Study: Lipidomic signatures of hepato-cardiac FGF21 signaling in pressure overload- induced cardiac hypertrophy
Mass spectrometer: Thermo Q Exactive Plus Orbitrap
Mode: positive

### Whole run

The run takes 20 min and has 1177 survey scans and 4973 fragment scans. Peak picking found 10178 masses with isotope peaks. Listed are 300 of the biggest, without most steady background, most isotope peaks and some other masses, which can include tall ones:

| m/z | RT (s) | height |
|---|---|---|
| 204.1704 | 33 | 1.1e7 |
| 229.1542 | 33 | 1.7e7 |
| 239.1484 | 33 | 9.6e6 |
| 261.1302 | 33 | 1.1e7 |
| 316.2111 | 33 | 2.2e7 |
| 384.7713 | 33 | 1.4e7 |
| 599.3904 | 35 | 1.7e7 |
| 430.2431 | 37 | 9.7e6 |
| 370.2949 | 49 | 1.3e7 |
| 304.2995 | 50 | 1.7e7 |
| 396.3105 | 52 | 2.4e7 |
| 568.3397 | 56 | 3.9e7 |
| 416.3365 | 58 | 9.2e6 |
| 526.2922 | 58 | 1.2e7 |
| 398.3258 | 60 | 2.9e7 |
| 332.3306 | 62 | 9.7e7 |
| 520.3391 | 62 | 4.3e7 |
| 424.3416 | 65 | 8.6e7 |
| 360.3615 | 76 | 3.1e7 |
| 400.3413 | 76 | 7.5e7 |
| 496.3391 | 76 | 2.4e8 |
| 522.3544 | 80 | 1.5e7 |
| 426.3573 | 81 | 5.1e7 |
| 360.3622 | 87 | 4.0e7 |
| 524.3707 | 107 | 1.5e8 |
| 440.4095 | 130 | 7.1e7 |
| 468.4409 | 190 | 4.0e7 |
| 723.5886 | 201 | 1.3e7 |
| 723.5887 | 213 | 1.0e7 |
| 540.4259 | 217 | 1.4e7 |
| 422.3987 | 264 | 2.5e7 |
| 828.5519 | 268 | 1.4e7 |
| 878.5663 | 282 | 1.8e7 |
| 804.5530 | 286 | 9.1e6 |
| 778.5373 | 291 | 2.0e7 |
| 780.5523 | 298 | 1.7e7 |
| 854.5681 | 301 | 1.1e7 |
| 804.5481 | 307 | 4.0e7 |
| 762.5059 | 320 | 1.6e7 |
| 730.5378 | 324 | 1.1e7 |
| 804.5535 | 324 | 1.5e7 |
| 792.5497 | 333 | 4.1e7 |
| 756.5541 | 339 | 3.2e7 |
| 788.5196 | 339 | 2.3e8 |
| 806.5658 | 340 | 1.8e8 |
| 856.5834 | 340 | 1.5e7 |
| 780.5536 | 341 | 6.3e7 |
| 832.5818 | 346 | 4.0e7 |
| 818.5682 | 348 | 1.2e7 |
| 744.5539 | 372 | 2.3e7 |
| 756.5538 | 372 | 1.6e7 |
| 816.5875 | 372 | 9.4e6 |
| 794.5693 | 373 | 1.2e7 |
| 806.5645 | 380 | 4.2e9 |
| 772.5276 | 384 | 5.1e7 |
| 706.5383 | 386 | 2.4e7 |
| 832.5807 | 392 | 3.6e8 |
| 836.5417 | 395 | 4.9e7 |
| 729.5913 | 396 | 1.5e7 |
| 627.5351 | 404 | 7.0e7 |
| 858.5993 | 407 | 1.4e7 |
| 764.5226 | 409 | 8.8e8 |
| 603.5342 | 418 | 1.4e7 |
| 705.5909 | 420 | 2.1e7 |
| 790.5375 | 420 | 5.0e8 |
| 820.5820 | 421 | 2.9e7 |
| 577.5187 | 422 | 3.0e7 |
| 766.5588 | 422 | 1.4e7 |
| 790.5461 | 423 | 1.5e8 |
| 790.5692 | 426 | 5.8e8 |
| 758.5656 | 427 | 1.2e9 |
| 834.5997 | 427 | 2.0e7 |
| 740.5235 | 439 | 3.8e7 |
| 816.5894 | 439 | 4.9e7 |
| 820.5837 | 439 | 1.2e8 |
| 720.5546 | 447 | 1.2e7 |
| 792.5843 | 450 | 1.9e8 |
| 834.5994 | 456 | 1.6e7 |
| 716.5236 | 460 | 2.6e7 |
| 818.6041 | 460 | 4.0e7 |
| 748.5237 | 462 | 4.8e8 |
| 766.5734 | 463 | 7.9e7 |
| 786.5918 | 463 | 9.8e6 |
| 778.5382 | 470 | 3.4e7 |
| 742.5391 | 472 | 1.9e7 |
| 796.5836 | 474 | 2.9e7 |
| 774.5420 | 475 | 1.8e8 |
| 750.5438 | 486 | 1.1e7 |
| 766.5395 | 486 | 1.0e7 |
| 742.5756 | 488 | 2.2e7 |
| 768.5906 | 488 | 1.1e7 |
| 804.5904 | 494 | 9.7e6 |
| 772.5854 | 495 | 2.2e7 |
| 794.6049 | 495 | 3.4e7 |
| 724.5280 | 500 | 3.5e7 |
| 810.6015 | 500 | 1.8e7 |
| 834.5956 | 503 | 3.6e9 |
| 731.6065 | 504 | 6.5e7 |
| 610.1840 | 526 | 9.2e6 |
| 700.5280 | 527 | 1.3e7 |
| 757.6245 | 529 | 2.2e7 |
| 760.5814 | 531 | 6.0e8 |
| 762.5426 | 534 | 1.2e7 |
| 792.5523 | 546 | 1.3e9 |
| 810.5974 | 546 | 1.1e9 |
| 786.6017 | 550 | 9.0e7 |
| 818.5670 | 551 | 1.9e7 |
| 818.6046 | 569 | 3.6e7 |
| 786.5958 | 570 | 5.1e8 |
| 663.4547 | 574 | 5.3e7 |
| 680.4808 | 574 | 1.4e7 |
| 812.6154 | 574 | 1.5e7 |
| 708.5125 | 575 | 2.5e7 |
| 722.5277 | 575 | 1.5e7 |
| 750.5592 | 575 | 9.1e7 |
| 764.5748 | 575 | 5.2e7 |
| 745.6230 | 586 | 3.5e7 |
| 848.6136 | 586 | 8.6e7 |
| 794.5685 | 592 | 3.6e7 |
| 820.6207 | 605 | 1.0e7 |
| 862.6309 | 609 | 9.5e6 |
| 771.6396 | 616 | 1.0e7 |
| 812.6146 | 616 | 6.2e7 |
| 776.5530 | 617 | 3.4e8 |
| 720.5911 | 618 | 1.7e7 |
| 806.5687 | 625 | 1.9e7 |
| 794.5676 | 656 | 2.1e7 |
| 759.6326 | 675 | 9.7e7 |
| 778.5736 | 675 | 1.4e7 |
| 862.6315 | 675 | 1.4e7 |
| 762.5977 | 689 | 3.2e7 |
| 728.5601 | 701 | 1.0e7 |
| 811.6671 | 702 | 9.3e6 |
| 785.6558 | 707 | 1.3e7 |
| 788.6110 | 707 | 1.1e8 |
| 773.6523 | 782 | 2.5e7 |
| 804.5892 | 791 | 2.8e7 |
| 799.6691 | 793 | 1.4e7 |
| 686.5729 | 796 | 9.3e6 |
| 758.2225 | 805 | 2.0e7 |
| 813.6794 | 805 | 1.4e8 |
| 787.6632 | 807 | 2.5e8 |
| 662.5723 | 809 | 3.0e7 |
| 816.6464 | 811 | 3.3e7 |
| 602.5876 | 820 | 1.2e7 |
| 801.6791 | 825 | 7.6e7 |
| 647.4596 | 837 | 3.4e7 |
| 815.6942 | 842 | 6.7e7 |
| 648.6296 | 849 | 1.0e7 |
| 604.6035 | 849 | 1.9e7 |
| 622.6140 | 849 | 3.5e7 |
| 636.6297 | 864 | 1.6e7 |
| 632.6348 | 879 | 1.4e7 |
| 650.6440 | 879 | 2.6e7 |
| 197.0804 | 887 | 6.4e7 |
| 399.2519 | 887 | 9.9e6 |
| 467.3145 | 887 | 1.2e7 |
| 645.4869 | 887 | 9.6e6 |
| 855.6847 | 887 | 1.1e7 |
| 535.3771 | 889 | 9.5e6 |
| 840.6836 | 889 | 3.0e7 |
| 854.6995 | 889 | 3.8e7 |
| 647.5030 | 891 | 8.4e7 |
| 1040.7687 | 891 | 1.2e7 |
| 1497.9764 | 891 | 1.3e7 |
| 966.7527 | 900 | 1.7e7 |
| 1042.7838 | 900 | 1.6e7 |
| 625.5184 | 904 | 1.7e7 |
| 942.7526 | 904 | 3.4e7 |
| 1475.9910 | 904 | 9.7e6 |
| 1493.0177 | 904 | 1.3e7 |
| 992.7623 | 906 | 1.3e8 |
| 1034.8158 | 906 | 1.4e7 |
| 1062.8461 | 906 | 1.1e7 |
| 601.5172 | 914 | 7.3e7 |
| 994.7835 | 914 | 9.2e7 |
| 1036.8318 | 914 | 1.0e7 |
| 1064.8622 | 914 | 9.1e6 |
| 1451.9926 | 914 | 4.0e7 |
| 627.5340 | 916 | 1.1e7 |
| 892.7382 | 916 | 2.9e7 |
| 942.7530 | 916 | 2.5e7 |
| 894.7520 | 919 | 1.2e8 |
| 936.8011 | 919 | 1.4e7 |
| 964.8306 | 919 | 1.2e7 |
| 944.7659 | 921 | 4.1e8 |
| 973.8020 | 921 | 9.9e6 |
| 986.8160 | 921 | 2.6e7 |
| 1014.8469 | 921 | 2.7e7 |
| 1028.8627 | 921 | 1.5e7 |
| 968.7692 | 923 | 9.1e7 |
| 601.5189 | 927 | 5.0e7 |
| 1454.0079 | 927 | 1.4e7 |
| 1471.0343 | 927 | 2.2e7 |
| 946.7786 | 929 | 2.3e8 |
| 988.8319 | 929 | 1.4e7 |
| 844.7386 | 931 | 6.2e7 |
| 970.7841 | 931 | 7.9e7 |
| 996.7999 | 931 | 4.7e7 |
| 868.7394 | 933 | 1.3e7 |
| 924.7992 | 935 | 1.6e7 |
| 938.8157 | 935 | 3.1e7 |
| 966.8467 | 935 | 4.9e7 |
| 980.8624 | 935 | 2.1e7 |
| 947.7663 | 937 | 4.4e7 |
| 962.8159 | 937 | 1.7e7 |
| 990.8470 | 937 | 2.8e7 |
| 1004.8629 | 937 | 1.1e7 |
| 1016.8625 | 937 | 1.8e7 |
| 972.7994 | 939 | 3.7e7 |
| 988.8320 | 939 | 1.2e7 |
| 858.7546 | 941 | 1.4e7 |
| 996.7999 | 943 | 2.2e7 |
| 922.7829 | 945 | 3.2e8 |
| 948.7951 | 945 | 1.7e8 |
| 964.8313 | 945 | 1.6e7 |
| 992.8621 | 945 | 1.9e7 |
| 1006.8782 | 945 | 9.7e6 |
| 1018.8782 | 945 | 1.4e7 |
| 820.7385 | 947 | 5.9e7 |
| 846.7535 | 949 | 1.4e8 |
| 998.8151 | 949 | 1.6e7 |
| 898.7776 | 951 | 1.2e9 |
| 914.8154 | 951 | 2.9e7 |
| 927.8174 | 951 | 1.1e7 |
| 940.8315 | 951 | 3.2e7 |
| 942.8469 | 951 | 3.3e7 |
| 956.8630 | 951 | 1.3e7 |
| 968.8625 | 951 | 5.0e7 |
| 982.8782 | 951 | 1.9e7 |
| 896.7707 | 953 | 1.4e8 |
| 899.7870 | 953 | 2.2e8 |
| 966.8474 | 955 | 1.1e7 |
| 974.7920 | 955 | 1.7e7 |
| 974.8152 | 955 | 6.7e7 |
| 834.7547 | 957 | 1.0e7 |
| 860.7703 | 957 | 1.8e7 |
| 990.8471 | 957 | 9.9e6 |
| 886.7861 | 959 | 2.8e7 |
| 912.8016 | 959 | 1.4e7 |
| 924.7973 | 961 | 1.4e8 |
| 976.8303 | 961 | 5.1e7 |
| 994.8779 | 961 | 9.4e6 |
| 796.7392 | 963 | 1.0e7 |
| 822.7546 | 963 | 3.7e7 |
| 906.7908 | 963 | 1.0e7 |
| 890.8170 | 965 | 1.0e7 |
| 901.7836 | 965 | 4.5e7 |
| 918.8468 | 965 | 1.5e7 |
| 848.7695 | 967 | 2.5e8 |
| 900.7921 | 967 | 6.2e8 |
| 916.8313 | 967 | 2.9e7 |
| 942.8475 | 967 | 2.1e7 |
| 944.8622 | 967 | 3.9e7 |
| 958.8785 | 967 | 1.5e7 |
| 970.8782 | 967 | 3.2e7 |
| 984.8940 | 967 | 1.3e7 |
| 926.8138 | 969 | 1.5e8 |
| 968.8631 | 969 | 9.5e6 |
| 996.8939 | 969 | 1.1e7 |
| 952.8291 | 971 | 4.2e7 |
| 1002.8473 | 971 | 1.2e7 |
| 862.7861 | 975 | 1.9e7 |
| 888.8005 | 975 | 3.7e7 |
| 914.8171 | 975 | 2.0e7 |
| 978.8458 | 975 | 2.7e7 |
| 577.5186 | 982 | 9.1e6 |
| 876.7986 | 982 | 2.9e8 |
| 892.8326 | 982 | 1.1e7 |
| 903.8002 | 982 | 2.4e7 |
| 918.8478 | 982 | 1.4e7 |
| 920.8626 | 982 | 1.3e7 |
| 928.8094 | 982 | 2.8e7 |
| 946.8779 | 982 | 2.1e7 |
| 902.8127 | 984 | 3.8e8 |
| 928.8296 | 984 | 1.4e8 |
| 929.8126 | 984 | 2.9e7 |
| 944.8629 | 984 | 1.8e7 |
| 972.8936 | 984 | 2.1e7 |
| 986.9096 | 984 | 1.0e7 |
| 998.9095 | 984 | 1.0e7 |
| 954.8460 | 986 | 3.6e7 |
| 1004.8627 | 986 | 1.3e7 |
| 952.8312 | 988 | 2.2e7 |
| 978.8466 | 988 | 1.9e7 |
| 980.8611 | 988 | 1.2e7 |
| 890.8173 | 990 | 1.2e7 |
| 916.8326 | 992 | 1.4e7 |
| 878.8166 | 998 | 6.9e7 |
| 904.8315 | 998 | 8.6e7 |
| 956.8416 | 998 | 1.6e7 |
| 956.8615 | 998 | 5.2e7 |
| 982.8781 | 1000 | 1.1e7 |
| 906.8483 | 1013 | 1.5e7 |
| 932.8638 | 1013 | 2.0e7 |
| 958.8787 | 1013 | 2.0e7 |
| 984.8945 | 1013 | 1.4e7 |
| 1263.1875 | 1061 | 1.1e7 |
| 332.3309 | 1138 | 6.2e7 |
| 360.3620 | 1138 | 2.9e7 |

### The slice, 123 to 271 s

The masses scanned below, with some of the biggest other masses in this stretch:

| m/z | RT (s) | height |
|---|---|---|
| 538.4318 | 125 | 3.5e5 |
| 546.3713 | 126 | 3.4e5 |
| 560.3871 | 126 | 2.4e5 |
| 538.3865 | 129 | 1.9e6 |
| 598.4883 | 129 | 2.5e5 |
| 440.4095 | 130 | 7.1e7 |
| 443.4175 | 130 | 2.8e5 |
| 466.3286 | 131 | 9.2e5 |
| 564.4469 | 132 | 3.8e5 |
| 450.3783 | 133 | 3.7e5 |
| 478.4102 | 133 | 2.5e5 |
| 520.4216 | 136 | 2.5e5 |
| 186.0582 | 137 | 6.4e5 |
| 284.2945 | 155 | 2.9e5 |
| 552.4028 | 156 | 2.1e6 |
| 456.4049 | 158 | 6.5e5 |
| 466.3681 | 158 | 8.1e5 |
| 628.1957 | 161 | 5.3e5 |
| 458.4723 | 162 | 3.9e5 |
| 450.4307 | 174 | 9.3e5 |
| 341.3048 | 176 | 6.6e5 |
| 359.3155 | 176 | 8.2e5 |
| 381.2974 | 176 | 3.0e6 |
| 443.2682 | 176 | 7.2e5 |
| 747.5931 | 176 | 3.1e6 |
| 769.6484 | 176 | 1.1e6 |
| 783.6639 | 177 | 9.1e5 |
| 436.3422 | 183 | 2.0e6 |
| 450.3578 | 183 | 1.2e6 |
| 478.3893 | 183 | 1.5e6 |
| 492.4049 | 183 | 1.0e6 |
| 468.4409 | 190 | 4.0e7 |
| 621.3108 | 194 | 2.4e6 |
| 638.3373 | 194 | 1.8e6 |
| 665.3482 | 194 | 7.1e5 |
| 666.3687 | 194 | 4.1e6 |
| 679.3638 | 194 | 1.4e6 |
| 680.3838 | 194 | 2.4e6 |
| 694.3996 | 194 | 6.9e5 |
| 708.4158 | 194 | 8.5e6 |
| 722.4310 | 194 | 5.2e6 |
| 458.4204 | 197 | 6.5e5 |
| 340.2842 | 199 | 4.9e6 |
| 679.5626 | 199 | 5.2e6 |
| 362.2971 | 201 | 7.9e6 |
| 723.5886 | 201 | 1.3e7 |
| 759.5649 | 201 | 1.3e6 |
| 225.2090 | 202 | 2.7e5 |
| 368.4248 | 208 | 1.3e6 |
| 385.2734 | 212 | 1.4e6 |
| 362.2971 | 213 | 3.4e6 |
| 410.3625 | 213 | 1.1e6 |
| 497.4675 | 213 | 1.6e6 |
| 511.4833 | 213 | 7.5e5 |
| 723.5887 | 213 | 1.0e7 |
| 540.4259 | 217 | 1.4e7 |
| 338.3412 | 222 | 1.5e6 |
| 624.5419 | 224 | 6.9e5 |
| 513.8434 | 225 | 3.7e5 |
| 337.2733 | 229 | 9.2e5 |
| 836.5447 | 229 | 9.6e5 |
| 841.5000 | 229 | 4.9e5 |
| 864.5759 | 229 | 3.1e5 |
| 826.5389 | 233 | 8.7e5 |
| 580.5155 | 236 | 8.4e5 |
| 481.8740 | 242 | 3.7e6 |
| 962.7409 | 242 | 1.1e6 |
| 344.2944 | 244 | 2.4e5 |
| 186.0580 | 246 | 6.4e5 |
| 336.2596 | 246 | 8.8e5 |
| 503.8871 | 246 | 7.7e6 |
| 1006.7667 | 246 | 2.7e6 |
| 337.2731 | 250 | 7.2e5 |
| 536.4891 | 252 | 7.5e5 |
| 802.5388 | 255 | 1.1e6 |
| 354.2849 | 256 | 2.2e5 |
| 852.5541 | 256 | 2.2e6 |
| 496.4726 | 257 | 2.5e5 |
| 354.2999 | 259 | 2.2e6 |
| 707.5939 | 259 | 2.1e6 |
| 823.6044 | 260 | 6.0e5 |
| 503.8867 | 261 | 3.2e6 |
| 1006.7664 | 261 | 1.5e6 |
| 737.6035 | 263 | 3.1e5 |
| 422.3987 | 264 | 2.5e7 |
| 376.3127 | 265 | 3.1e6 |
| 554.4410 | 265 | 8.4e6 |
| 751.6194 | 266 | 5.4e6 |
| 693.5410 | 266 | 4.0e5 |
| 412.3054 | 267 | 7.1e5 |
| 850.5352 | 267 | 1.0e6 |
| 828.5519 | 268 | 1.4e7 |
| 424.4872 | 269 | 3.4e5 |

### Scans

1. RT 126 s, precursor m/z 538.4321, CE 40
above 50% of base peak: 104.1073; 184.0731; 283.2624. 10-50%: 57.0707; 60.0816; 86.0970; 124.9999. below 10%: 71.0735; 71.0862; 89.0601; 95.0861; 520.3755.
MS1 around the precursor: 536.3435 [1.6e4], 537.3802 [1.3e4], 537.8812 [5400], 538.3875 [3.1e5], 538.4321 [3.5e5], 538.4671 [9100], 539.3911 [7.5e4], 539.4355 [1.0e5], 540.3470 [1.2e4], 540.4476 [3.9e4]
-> Small ions: 104.1073 C5H14NO+, 86.0970 C5H12N+, 71.0862 C5H11+, 60.0816 C3H10N+, 57.0707 C4H9+. Often a marker: 104.1073 (choline); isomers are possible. No formula scored well. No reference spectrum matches.

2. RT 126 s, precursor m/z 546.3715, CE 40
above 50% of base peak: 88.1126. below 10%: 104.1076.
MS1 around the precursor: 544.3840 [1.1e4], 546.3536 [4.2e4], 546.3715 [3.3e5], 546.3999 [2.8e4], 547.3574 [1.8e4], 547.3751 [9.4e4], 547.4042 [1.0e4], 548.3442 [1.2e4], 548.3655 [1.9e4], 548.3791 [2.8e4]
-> Small ions: 104.1076 C5H14NO+, 88.1126 C5H14N+. No formula scored well. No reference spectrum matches.

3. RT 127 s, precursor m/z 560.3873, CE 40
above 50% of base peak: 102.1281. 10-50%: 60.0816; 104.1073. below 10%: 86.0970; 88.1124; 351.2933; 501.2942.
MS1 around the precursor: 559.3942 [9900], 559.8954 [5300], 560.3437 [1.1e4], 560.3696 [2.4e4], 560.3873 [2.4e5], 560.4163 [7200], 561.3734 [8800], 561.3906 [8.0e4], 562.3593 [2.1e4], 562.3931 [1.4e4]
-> Small ions: 104.1073 C5H14NO+, 102.1281 C6H16N+, 88.1124 C5H14N+, 60.0816 C3H10N+. Often a marker: 104.1073 (choline); isomers are possible. Formula candidates: C40H50NO+ 0.11; C33H55NO4P+ 0.09. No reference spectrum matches.

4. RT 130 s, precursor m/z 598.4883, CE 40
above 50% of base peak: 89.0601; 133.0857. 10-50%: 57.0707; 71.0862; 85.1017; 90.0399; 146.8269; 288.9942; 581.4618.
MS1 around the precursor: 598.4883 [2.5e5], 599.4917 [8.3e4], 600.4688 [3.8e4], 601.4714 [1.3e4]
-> Tentatively CCCCCCCCCCCCCCCOCCOCCOCCOCCOCCOCCOCCOCCO or a related isomer (C31H64O9, [M+NH4]+).
Peak assignments:
  m/z 57.0707 C4H9+
  m/z 71.0862 C5H11+
  m/z 85.1017 C6H13+
  m/z 581.4618 C31H65O9+ (NH3 lost)

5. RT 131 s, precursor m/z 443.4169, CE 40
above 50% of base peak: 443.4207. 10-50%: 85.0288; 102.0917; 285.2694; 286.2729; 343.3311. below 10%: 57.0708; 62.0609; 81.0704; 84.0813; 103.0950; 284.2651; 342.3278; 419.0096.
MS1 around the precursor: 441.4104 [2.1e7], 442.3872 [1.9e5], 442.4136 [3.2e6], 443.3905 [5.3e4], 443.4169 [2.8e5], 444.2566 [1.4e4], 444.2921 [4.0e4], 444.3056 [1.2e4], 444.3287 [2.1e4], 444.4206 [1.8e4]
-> Small ions: 85.0288 C4H5O2+, 84.0813 C5H10N+, 81.0704 C6H9+, 62.0609 C2H8NO+, 57.0708 C4H9+. Often a marker: 84.0813 (lysine or pipecolate immonium); isomers are possible. No formula scored well. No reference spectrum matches.

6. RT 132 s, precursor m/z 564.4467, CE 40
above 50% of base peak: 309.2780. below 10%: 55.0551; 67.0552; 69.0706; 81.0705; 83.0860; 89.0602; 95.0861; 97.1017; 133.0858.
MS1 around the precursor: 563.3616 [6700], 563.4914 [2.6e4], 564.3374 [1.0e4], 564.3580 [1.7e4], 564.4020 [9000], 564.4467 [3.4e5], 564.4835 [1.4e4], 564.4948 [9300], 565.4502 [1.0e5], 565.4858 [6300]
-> [M+NH4]+ of C30H58O8; probably CCCCCCCCC=CCCCCCCCC(=O)OCCOCCOCCOCCOCCOCCO or a near isomer.
Peak assignments:
  m/z 55.0551 C4H7+
  m/z 69.0706 C5H9+
  m/z 81.0705 C6H9+
  m/z 83.0860 C6H11+
  m/z 95.0861 C7H11+
  m/z 309.2780 C20H37O2+

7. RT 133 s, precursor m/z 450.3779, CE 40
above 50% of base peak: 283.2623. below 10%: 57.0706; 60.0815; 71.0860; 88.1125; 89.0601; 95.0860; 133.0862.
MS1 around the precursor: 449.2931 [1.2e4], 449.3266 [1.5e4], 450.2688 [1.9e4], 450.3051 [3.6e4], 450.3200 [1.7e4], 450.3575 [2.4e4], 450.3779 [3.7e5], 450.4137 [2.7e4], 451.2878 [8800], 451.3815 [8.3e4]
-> Composition C24H52NO6+; not identified further. Much of the strong signal is not assigned to this ion.

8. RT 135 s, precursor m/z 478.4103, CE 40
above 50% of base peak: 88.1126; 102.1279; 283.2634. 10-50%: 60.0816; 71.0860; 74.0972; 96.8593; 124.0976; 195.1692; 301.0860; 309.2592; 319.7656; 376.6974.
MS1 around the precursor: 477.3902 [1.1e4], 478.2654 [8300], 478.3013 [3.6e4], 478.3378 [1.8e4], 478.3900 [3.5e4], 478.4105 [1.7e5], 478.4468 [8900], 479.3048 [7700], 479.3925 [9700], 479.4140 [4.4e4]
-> Small ions: 102.1279 C6H16N+, 88.1126 C5H14N+, 74.0972 C4H12N+, 71.0860 C5H11+, 60.0816 C3H10N+. Formula candidates: C26H56NO6+ 0.44. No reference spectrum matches.

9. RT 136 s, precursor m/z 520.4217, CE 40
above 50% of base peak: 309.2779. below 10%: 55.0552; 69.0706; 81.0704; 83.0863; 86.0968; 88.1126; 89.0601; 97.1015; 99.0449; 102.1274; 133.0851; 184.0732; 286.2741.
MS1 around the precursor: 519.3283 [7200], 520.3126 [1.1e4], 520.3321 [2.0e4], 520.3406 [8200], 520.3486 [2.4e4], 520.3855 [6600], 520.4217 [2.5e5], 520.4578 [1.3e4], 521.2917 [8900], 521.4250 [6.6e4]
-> Small ions: 89.0601 C4H9O2+, 88.1126 C5H14N+, 81.0704 C6H9+, 69.0706 C5H9+, 55.0552 C4H7+. No formula scored well. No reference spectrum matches.

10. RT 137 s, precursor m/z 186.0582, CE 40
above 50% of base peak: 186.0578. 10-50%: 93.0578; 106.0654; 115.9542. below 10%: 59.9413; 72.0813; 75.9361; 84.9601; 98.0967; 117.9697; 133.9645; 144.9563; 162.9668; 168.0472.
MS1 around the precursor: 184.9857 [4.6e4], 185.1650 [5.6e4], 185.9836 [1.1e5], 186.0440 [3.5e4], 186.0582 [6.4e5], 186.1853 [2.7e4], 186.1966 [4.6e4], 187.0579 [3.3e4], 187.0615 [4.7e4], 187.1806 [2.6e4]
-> Tentative composition C8H12NO2S+. The call may need more than this one scan.
Peak assignments:
  m/z 72.0813 C4H10N+
  m/z 93.0578 C6H7N+•
  m/z 98.0967 C6H12N+ (C2O2S lost)
  m/z 106.0654 C7H8N+ (CH4O2S lost)
  m/z 186.0578 C8H12NO2S+ precursor

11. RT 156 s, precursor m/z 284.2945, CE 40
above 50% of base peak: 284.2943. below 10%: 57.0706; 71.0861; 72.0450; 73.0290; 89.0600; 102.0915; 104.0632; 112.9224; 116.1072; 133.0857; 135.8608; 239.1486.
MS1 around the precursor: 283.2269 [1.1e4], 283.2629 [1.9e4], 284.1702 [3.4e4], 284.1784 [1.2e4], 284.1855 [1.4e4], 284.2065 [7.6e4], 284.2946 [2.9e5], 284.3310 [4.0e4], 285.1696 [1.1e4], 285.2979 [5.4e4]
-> Tentative composition C18H38NO+.

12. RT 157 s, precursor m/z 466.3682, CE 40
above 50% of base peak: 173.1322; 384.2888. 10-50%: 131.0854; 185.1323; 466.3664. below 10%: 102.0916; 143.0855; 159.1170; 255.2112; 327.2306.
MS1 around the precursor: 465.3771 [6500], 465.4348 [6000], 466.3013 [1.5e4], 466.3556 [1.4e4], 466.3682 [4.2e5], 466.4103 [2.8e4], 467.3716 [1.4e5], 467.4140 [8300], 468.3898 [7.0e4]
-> Formula candidates: C31H48NO2+ 0.87. Assuming C31H48NO2+: fragment formulas: 384.2888 C25H38NO2+, 185.1323 C14H17+, 173.1322 C13H17+, 159.1170 C12H15+, 143.0855 C11H11+, 131.0854 C10H11+. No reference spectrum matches.

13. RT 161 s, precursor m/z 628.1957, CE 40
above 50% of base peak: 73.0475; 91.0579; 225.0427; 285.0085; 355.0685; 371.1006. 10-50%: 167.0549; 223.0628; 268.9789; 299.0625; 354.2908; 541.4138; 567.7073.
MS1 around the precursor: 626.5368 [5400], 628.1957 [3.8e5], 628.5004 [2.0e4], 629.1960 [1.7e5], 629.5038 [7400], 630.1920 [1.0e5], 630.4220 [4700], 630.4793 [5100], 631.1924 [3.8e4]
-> Reads as siloxane background ion.

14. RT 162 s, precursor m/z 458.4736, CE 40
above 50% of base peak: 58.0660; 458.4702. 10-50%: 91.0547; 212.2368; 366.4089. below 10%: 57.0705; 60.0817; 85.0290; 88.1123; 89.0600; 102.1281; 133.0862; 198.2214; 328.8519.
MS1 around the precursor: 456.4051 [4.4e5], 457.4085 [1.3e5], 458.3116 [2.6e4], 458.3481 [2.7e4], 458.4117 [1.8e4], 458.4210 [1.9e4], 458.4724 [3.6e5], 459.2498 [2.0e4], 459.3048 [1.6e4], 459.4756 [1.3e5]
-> Formula candidates: C32H60N+ 0.55. Assuming C32H60N+: peaks explained: 366.4089 C25H52N+, 212.2368 C14H30N+, 198.2214 C13H28N+, 102.1281 C6H16N+, 91.0547 C7H7+, 88.1123 C5H14N+, 60.0817 C3H10N+, 58.0660 C3H8N+, 57.0705 C4H9+. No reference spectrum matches.

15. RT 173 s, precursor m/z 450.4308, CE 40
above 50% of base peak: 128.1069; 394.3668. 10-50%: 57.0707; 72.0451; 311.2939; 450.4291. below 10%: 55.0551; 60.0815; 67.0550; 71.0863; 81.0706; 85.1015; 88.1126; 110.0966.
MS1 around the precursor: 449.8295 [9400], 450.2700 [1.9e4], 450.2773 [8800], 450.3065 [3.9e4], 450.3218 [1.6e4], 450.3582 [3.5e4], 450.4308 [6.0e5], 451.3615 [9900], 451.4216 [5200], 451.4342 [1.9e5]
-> Tentative composition C29H56NO2+. Another ion of the same compound would help confirm this.
Peak assignments:
  m/z 55.0551 C4H7+
  m/z 57.0707 C4H9+
  m/z 60.0815 C3H10N+
  m/z 67.0550 C5H7+
  m/z 71.0863 C5H11+
  m/z 72.0451 C3H6NO+
  m/z 81.0706 C6H9+
  m/z 88.1126 C5H14N+
  m/z 110.0966 C7H12N+
  m/z 128.1069 C7H14NO+
  m/z 311.2939 C20H39O2+
  m/z 450.4291 C29H56NO2+ precursor

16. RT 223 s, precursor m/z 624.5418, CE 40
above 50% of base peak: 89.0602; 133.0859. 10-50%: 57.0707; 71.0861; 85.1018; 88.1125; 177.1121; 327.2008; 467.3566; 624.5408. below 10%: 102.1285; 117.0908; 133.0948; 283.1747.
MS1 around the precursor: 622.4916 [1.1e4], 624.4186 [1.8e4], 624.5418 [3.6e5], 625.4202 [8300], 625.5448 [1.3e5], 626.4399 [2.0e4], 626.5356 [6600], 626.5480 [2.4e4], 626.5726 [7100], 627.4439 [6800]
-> Tentative composition C34H74NO8+. Likely class: Organooxygen compounds.
Peak assignments:
  m/z 57.0707 C4H9+
  m/z 71.0861 C5H11+
  m/z 85.1018 C6H13+
  m/z 117.0908 C6H13O2+
  m/z 283.1747 C12H27O7+
  m/z 327.2008 C14H31O8+
  m/z 467.3566 C24H51O8+
  m/z 624.5408 C34H74NO8+ precursor

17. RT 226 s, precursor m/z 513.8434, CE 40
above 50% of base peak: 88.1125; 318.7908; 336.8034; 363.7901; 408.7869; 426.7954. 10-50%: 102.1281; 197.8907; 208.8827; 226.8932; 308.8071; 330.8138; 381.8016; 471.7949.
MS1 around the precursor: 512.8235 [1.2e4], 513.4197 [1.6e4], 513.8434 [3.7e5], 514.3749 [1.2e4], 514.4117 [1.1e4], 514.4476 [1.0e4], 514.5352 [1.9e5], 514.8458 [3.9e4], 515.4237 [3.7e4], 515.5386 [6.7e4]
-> Reads as inorganic or metal-containing ion.

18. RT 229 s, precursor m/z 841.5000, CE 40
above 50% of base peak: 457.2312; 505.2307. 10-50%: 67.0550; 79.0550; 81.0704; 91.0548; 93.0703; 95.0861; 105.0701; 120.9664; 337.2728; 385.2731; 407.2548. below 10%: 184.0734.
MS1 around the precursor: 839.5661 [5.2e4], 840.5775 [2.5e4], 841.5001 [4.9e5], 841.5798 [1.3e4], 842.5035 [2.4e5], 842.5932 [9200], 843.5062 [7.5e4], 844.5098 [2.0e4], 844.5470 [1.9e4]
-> Tentative composition C46H75NaO10P+. Likely class: Glycerophospholipids.
Peak assignments:
  m/z 67.0550 C5H7+
  m/z 79.0550 C6H7+
  m/z 81.0704 C6H9+
  m/z 91.0548 C7H7+
  m/z 93.0703 C7H9+
  m/z 95.0861 C7H11+
  m/z 105.0701 C8H9+

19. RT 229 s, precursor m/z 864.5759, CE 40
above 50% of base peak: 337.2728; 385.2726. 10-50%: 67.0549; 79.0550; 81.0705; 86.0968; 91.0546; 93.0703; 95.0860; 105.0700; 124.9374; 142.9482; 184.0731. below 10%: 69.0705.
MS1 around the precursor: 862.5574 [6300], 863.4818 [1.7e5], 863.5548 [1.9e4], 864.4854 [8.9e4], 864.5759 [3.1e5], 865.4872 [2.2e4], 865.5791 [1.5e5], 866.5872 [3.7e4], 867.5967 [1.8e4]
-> Small ions: 105.0700 C8H9+, 95.0860 C7H11+, 93.0703 C7H9+, 91.0546 C7H7+, 86.0968 C5H12N+, 81.0705 C6H9+, 79.0550 C6H7+, 69.0705 C5H9+, 67.0549 C5H7+. No formula scored well. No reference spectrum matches.

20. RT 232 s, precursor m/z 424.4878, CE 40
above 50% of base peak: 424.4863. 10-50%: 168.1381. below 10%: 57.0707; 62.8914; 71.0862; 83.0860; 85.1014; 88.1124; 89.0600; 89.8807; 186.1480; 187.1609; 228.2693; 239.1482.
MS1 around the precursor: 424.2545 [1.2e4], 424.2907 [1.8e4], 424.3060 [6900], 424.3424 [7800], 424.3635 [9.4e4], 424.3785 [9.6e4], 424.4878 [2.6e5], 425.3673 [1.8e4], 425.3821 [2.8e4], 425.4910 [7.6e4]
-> Composition C29H62N+; not identified further. This scan alone may not settle the call.

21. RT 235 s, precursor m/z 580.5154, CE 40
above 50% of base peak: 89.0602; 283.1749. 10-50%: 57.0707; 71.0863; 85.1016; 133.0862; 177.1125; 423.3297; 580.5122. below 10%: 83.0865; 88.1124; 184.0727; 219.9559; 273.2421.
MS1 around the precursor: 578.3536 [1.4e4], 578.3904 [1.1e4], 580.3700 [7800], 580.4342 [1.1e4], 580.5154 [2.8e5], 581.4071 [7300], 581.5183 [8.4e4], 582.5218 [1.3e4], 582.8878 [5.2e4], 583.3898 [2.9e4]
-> C32H70NO7+; most likely C32H66O7 as [M+NH4]+. No structure assigned. Likely class: Organooxygen compounds.
Peak assignments:
  m/z 57.0707 C4H9+
  m/z 71.0863 C5H11+
  m/z 83.0865 C6H11+
  m/z 85.1016 C6H13+
  m/z 273.2421 C16H33O3+
  m/z 283.1749 C12H27O7+
  m/z 580.5122 C32H70NO7+ precursor
Chance of each structure for C32H66O7 [M+NH4]+:
  10% CCCCCCCCCCOCCOCCOCCOCCOCCOCCOCCCCCCCCCC
  10% CCCCCCCCCCCCCCCCCCCCOCCOCCOCCOCCOCCOCCO (in silico)
  80% none of these

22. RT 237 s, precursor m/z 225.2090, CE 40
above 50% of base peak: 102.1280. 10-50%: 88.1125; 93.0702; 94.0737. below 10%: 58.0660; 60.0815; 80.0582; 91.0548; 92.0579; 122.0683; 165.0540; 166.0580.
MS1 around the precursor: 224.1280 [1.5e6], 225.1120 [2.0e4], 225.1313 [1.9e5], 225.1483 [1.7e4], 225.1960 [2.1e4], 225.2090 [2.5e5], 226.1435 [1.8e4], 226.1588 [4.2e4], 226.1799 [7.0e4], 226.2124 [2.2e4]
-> Small ions: 102.1280 C6H16N+, 88.1125 C5H14N+, 60.0815 C3H10N+. No formula scored well. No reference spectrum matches. The spectrum may be mixed.

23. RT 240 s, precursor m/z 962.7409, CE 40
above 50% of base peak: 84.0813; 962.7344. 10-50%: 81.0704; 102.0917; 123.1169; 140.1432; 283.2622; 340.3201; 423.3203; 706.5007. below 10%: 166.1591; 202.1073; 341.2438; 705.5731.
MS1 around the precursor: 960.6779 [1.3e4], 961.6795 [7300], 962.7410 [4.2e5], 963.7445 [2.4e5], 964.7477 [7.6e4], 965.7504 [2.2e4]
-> Small ions: 166.1591 C11H20N+, 140.1432 C9H18N+, 123.1169 C9H15+, 84.0813 C5H10N+, 81.0704 C6H9+. Often a marker: 84.0813 (lysine or pipecolate immonium); isomers are possible. No formula scored well. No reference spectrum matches.

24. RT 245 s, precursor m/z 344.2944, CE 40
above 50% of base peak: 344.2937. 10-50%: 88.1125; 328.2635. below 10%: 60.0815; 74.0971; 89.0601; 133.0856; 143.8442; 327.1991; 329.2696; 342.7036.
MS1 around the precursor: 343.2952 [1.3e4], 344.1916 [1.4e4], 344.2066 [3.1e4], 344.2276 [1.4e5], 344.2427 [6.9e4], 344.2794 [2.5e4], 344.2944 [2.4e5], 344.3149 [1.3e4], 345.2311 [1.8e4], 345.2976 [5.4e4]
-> Small ions: 89.0601 C4H9O2+, 88.1125 C5H14N+, 74.0971 C4H12N+, 60.0815 C3H10N+. Often a marker: 89.0601 (polyethylene glycol unit); isomers are possible. No formula scored well. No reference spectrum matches. The spectrum may be mixed.

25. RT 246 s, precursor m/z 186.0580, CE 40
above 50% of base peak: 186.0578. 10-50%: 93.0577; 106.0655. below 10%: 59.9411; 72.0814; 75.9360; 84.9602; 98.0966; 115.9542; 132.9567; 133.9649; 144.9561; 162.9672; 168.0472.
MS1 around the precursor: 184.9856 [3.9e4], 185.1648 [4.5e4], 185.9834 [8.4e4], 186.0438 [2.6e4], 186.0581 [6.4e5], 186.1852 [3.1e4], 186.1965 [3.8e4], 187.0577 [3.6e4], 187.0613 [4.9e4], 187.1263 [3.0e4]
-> Tentative composition C8H12NO2S+. The call may need more than this one scan.
Peak assignments:
  m/z 72.0814 C4H10N+
  m/z 93.0577 C6H7N+•
  m/z 98.0966 C6H12N+ (C2O2S lost)
  m/z 106.0655 C7H8N+ (CH4O2S lost)
  m/z 186.0578 C8H12NO2S+ precursor

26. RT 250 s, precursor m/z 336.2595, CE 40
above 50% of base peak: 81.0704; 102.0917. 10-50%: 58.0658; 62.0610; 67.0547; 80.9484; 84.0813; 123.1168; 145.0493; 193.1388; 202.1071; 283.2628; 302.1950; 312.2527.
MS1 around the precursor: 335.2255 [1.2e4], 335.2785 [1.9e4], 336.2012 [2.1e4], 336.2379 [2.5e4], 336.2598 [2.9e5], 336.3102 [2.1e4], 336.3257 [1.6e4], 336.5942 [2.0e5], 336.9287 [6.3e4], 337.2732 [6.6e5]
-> Small ions: 123.1168 C9H15+, 84.0813 C5H10N+, 81.0704 C6H9+, 67.0547 C5H7+, 62.0610 C2H8NO+, 58.0658 C3H8N+. Often a marker: 84.0813 (lysine or pipecolate immonium); isomers are possible. No formula scored well. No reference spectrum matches. The spectrum may be mixed.

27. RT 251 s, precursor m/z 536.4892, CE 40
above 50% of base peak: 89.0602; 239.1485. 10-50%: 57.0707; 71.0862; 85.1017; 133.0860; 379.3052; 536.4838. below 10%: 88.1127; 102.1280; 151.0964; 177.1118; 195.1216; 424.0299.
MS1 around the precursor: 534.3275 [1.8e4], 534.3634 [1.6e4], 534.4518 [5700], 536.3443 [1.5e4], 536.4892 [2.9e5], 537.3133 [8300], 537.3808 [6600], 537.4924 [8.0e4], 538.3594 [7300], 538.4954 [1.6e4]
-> C30H66NO6+; most likely C30H62O6 as [M+NH4]+. No structure assigned.
Peak assignments:
  m/z 57.0707 C4H9+
  m/z 71.0862 C5H11+
  m/z 85.1017 C6H13+
  m/z 151.0964 C6H15O4+
  m/z 239.1485 C10H23O6+
  m/z 379.3052 C20H43O6+
Chance of each structure for C30H62O6 [M+NH4]+:
  25% CCCCCCCCCCOCCOCCOCCOCCOCCOCCCCCCCCCC
  10% CCCCCCCCCCCCCCCCCCCCOCCOCCOCCOCCOCCO (in silico)
  65% none of these

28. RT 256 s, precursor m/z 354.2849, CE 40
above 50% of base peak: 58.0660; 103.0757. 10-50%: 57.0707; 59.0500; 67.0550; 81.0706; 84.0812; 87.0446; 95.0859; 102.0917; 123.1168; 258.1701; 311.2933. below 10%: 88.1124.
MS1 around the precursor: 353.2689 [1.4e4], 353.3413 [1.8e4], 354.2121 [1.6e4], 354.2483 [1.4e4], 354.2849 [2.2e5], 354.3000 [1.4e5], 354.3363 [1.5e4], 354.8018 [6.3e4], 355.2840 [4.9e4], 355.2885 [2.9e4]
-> Composition C17H40NO6+; not identified further. Likely class: Organooxygen compounds. This scan alone may not settle the call. The spectrum may be mixed.
Peak assignments:
  m/z 57.0707 C4H9+
  m/z 59.0500 C3H7O+
  m/z 67.0550 C5H7+
  m/z 81.0706 C6H9+
  m/z 87.0446 C4H7O2+
  m/z 95.0859 C7H11+
  m/z 103.0757 C5H11O2+
  m/z 123.1168 C9H15+

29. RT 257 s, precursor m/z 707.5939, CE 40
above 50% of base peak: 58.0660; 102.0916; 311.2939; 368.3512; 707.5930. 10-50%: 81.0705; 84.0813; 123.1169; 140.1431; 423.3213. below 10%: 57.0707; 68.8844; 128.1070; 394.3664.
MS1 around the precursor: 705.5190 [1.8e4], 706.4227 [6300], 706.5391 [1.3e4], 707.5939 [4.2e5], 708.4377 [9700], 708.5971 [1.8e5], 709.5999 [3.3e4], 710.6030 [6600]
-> Tentative composition C42H79N2O6+.
Peak assignments:
  m/z 57.0707 C4H9+
  m/z 58.0660 C3H8N+
  m/z 81.0705 C6H9+
  m/z 84.0813 C5H10N+
  m/z 102.0916 C5H12NO+
  m/z 123.1169 C9H15+
  m/z 128.1070 C7H14NO+
  m/z 140.1431 C9H18N+
  m/z 311.2939 C20H39O2+
  m/z 423.3213 C24H43N2O4+
  m/z 707.5930 C42H79N2O6+ precursor
Chance of each structure for C42H78N2O6 [M+H]+:
  12% CCCCCCCCCCCCCCCCCC(=O)OCCN1C(C)(C)CC(OC(=O)CCC(=O)OC2CC(C)(C)NC(C)(C)C2)CC1(C)C (in silico)
  88% none of these

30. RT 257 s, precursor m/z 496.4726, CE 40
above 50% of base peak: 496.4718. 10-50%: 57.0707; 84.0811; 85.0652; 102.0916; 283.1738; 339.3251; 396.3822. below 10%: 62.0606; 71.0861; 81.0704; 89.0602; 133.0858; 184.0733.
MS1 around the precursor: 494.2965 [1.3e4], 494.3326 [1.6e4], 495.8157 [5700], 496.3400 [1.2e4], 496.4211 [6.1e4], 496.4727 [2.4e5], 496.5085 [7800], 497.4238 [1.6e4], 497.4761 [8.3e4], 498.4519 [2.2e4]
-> Small ions: 89.0602 C4H9O2+, 84.0811 C5H10N+, 81.0704 C6H9+, 71.0861 C5H11+, 62.0606 C2H8NO+, 57.0707 C4H9+. Often a marker: 89.0602 (polyethylene glycol unit), 84.0811 (lysine or pipecolate immonium); isomers are possible. No formula scored well. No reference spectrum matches.

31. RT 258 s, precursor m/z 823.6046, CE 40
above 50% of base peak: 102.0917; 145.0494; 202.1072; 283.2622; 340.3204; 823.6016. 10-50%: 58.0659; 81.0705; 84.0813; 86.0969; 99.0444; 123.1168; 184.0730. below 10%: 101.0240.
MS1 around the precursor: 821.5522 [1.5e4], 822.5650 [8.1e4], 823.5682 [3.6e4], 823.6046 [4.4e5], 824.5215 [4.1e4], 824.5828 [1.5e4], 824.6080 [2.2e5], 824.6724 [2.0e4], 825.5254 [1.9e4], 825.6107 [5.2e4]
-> Small ions: 123.1168 C9H15+, 101.0240 C4H5O3+, 86.0969 C5H12N+, 84.0813 C5H10N+, 81.0705 C6H9+, 58.0659 C3H8N+. Often a marker: 84.0813 (lysine or pipecolate immonium); isomers are possible. No formula scored well. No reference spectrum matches.

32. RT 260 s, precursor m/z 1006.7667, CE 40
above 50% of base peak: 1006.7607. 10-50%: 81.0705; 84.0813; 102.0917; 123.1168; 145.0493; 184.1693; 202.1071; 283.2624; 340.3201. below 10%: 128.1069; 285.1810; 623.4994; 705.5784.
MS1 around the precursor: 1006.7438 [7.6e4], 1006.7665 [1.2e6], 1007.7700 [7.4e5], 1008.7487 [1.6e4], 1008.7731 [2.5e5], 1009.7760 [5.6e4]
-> Small ions: 123.1168 C9H15+, 84.0813 C5H10N+, 81.0705 C6H9+. Often a marker: 84.0813 (lysine or pipecolate immonium); isomers are possible. No formula scored well. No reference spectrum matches.

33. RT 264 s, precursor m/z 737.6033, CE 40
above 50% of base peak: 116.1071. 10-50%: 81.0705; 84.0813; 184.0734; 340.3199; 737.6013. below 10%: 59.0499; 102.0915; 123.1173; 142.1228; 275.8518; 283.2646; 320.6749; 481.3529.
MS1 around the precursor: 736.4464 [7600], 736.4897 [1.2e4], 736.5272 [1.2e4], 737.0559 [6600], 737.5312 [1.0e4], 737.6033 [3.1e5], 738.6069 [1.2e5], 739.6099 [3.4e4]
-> Formula candidates: C43H81N2O7+ 0.55. Assuming C43H81N2O7+: fragments: 481.3529 C28H49O6+, 283.2646 C18H35O2+, 142.1228 C8H16NO+, 123.1173 C9H15+, 116.1071 C6H14NO+, 102.0915 C5H12NO+, 84.0813 C5H10N+, 81.0705 C6H9+, 59.0499 C3H7O+. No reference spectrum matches.

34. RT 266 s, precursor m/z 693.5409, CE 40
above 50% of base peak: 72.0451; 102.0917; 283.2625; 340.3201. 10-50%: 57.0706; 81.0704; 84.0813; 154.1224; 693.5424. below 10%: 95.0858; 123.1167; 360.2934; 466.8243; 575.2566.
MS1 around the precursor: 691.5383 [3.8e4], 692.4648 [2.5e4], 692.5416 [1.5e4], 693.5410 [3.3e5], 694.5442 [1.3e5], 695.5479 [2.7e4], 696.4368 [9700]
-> Small ions: 95.0858 C7H11+, 84.0813 C5H10N+, 81.0704 C6H9+, 72.0451 C3H6NO+, 57.0706 C4H9+. Often a marker: 84.0813 (lysine or pipecolate immonium); isomers are possible. Formula candidates: C40H73N2O7+ 0.33. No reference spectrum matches.

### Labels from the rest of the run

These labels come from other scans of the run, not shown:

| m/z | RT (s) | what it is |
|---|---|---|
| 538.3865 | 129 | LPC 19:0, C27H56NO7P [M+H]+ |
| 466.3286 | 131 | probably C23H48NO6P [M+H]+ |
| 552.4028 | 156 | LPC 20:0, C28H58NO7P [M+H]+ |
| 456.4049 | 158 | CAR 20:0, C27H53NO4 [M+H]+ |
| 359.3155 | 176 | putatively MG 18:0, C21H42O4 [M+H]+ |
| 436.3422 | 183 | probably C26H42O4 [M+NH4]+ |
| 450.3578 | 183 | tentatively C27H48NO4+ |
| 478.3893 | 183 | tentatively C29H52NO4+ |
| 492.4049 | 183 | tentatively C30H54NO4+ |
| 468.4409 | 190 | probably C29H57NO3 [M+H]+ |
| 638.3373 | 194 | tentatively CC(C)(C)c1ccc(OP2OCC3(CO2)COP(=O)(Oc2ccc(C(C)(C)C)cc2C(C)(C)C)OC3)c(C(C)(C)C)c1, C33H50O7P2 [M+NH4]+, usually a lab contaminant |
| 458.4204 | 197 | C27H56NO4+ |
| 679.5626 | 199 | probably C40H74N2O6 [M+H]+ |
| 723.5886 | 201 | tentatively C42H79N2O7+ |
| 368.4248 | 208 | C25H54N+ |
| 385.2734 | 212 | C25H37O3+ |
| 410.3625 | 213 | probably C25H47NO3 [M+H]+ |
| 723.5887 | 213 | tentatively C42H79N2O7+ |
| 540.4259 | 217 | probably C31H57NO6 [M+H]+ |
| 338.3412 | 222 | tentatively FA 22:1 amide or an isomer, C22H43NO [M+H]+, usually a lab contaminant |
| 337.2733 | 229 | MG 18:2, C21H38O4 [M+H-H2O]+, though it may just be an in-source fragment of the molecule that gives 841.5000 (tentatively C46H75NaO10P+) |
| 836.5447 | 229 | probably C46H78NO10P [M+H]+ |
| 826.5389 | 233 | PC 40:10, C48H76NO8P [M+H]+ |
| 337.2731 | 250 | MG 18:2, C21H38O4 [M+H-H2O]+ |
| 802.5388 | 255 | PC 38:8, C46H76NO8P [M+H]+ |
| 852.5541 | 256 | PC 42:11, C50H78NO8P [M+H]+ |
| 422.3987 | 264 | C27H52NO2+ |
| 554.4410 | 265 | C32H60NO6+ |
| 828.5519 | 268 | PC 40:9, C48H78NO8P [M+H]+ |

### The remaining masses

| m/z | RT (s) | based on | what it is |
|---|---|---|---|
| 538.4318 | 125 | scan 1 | unlabelled |
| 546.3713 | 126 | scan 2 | unlabelled |
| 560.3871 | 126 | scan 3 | unlabelled |
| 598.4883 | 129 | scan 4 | tentatively CCCCCCCCCCCCCCCOCCOCCOCCOCCOCCOCCOCCOCCO or an isomer, C31H64O9 [M+NH4]+, usually a lab contaminant |
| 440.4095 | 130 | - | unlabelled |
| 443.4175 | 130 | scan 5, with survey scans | probably an isotope peak of 440.4095 |
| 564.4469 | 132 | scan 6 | likely CCCCCCCCC=CCCCCCCCC(=O)OCCOCCOCCOCCOCCOCCO or an isomer, C30H58O8 [M+NH4]+, usually a lab contaminant |
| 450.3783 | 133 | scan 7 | probably C24H52NO6+ (the spectrum may be mixed) |
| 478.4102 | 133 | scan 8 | unlabelled |
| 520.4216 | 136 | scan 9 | unlabelled |
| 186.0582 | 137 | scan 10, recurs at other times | tentatively C8H12NO2S+ (perhaps background, or a peak's tail) |
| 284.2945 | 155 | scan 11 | tentatively C18H38NO+ |
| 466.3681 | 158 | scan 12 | unlabelled |
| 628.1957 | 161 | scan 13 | probably a siloxane background ion |
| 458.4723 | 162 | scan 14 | unlabelled |
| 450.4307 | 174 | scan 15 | tentatively C29H56NO2+ |
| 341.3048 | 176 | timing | probably [M+H-H2O]+ of the molecule that gives 359.3155 (putatively MG 18:0) |
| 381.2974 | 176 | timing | probably [M+Na]+ of the molecule that gives 359.3155 (putatively MG 18:0) |
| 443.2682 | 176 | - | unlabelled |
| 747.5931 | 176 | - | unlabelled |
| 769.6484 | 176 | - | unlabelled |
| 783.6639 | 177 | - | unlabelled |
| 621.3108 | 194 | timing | probably [M+H]+ of the molecule that gives 638.3373 (C33H50O7P2), usually a lab contaminant |
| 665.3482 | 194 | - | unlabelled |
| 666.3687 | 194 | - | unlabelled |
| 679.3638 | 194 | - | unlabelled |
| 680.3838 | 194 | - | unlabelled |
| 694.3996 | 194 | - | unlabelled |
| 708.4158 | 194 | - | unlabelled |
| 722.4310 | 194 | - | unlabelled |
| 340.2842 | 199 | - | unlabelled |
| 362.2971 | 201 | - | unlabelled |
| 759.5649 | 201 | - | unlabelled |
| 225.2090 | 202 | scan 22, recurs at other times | unlabelled (perhaps background, or a peak's tail) |
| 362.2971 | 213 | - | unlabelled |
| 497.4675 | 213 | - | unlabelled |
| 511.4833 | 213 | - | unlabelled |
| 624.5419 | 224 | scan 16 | tentatively C34H74NO8+ |
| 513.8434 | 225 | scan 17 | probably an inorganic or metal-containing ion |
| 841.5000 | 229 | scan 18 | tentatively C46H75NaO10P+ |
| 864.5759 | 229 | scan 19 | unlabelled |
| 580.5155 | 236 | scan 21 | probably C32H66O7 [M+NH4]+ |
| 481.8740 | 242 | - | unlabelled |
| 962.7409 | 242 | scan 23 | unlabelled |
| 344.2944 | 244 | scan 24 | unlabelled |
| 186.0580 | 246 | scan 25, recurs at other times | tentatively C8H12NO2S+ (perhaps background, or a peak's tail) |
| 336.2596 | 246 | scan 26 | unlabelled |
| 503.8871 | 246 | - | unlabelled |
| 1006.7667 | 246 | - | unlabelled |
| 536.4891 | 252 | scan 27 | probably C30H62O6 [M+NH4]+ |
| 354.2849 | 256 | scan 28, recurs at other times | probably C17H40NO6+ (the spectrum may be mixed) (perhaps background, or a peak's tail) |
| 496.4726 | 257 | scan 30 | unlabelled |
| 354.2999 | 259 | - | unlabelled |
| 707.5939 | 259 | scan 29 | tentatively C42H79N2O6+ |
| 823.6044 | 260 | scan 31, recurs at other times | unlabelled (perhaps background, or a peak's tail) |
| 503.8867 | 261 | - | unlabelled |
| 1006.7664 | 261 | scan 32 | unlabelled |
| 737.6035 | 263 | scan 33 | unlabelled |
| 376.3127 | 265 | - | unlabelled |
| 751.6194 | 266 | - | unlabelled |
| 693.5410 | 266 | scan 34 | unlabelled |
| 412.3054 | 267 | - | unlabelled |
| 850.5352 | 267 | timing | probably [M+Na]+ of the molecule that gives 828.5519 (PC 40:9) |
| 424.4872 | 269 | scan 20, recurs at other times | probably C29H62N+ (perhaps background, or a peak's tail) |

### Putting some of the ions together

- At 176 s, 3 masses probably come from one molecule, putatively MG 18:0 (C21H42O4): 359.3155 [M+H]+, 381.2974 [M+Na]+ and 341.3048 [M+H-H2O]+.
- At 194 s, 2 masses probably come from one molecule, tentatively CC(C)(C)c1ccc(OP2OCC3(CO2)COP(=O)(Oc2ccc(C(C)(C)C)cc2C(C)(C)C)OC3)c(C(C)(C)C)c1 (C33H50O7P2), usually a lab contaminant: 638.3373 [M+NH4]+ and 621.3108 [M+H]+.
- At 268 s, 2 masses probably come from one molecule, PC 40:9 (C48H78NO8P): 828.5519 [M+H]+ and 850.5352 [M+Na]+.